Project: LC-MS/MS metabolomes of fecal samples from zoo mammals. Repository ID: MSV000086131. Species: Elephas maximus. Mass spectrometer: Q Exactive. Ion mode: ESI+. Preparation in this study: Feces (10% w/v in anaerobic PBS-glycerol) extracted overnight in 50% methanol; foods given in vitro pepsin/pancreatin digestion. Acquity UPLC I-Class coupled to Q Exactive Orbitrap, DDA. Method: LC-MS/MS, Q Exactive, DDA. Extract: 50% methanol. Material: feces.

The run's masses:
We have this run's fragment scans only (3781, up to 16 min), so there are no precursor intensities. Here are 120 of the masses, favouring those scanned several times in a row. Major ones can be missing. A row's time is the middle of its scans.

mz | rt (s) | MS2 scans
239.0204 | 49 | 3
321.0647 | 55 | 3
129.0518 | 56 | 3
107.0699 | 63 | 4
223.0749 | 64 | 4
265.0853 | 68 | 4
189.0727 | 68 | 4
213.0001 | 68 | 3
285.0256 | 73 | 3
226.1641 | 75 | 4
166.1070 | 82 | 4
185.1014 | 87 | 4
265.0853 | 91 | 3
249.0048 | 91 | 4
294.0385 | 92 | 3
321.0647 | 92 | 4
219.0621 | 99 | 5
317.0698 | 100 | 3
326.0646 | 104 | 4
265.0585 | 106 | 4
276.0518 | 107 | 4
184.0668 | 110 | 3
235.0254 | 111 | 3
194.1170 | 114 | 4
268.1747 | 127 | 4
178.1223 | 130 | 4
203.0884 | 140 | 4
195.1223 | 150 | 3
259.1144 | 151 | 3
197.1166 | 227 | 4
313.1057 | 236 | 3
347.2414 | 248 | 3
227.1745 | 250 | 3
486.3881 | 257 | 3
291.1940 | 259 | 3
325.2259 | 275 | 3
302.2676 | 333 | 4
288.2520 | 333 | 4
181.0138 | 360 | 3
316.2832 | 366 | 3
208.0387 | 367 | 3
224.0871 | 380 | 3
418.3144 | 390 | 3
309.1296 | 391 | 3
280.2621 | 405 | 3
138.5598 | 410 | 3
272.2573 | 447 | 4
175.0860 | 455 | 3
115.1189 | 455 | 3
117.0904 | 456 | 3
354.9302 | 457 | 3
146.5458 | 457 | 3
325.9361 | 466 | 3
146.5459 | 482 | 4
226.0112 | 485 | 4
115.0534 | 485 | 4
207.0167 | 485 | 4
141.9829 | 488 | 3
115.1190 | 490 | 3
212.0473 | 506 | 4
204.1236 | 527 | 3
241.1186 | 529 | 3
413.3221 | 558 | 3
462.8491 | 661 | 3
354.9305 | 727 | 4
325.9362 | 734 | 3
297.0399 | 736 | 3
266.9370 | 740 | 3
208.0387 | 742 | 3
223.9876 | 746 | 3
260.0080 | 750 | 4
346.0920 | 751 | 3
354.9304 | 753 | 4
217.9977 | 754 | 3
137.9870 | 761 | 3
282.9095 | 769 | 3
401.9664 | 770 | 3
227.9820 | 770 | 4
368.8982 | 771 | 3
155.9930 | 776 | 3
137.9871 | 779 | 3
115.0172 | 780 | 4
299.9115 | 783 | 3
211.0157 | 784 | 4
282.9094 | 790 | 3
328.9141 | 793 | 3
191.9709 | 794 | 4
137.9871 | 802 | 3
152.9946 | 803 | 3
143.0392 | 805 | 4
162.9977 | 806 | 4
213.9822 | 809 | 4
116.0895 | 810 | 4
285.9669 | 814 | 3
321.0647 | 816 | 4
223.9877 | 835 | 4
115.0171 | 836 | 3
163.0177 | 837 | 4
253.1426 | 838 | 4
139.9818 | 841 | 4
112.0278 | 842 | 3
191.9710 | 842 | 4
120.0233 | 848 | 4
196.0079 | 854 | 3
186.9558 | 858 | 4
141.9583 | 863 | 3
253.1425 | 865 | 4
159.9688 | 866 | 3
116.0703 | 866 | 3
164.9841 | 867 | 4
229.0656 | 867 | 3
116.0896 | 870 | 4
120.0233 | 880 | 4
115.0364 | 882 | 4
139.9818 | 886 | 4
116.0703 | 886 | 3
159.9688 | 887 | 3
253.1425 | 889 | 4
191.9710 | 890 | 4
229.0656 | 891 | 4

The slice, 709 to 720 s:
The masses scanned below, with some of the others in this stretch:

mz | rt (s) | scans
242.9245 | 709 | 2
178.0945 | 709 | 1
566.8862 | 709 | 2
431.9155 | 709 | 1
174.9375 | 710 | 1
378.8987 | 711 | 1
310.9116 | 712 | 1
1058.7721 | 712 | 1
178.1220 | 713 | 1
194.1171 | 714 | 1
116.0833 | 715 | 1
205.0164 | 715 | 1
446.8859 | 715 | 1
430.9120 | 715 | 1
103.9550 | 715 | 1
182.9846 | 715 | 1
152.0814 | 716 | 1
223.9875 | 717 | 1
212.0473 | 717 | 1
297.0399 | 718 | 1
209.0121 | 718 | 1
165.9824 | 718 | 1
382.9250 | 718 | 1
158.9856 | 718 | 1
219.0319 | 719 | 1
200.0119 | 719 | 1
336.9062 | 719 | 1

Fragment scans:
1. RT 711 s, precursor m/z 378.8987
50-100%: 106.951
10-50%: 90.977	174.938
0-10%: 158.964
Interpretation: Likely inorganic or metal-containing ion. Confidence 0.80.

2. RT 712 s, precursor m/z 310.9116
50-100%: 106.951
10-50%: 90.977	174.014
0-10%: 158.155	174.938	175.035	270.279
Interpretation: Likely inorganic or metal-containing ion. Confidence 0.80.

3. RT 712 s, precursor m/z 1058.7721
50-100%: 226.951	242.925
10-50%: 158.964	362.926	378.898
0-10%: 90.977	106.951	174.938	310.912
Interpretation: Probably not a sample metabolite as such: salt cluster ion, C15H11O26F6Na13K+. Confidence 0.64.

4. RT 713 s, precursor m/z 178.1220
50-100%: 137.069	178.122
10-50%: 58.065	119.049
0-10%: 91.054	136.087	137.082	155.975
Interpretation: Tentative composition C11H16NO+.

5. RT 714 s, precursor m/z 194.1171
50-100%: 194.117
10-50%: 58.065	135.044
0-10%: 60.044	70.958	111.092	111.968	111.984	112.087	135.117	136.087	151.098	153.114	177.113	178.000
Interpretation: C11H16NO2+; most likely C11H15NO2 as [M+H]+. No structure assigned. This scan alone may not settle the call. Confidence 0.86.
Fragment ions:
58.065: C3H8N+
60.044: C2H6NO+
135.044: C8H7O2+
135.117: C10H15+
194.117: precursor
Chance of each structure for C11H15NO2 [M+H]+:
1,3-Benzodioxolylbutanamine, CCC(N)Cc1ccc2c(c1)OCO2 0.25
3-[[ethyl(methyl)amino]methyl]benzoic acid, CCN(C)Cc1cccc(C(=O)O)c1 0.03
something else 0.72

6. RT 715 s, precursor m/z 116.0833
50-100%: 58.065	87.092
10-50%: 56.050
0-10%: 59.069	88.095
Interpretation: Small ions: 58.065 C3H8N+, 56.050 C3H6N+.

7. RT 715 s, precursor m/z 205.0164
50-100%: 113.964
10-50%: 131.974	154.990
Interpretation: Likely inorganic or metal-containing ion. Confidence 0.80.

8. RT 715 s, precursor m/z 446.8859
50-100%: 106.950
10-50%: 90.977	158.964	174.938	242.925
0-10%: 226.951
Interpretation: Likely inorganic or metal-containing ion. Confidence 0.80.

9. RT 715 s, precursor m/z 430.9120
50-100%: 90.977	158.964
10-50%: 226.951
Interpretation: Likely salt cluster ion. Confidence 0.84.

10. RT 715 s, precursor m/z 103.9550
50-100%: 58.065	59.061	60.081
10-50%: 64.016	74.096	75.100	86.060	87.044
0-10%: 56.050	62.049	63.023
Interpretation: Unassigned.

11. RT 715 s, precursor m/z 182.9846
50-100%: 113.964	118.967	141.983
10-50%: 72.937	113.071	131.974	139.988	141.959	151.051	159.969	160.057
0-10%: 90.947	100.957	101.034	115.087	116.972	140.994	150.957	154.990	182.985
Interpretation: Likely inorganic or metal-containing ion. Confidence 0.80.

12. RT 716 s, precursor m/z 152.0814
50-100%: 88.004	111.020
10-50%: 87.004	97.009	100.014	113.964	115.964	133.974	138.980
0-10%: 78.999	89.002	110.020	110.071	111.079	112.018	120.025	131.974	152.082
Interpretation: The ion is C7H10N3O+. This scan alone may not settle the call. Much of the strong signal is not assigned to this ion.

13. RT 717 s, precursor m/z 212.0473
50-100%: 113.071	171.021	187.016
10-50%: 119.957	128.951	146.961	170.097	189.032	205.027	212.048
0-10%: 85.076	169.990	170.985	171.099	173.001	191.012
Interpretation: Probably not a sample metabolite as such: iron adduct ion, FeC7H14N3O+. Confidence 0.94.

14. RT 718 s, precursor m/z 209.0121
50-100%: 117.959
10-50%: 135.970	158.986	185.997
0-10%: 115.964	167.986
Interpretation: Likely inorganic or metal-containing ion. Confidence 0.80.

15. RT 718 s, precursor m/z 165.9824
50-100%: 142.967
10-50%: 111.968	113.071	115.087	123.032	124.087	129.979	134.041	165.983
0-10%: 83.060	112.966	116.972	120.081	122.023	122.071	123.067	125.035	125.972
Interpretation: Likely inorganic or metal-containing ion. This scan alone may not settle the call. Confidence 0.78.

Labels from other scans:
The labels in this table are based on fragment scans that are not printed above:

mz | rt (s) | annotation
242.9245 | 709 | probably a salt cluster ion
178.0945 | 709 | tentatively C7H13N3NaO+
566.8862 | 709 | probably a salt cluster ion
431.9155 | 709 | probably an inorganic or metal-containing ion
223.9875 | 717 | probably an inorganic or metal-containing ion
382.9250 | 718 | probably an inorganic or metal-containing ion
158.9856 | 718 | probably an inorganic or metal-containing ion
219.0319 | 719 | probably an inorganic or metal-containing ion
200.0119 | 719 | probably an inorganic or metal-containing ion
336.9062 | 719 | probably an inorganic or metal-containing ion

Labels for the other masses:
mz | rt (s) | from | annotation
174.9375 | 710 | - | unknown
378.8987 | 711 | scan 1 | probably an inorganic or metal-containing ion
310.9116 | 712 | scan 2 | probably an inorganic or metal-containing ion
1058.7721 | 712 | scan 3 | probably a salt cluster ion
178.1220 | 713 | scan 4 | tentatively C11H16NO+
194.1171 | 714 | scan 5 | probably C11H15NO2 [M+H]+
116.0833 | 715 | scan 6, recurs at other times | unknown (perhaps background, or a peak's tail)
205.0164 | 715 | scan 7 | probably an inorganic or metal-containing ion
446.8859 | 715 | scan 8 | probably an inorganic or metal-containing ion
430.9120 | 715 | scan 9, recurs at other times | probably a salt cluster ion (perhaps background, or a peak's tail)
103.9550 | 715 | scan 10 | unknown
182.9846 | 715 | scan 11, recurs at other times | probably an inorganic or metal-containing ion (perhaps background, or a peak's tail)
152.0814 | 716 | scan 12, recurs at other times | probably C7H10N3O+ (the spectrum may be mixed) (perhaps background, or a peak's tail)
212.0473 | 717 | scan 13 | probably an iron adduct ion
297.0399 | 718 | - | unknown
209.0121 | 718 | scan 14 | probably an inorganic or metal-containing ion
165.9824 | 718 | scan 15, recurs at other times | probably an inorganic or metal-containing ion (perhaps background, or a peak's tail)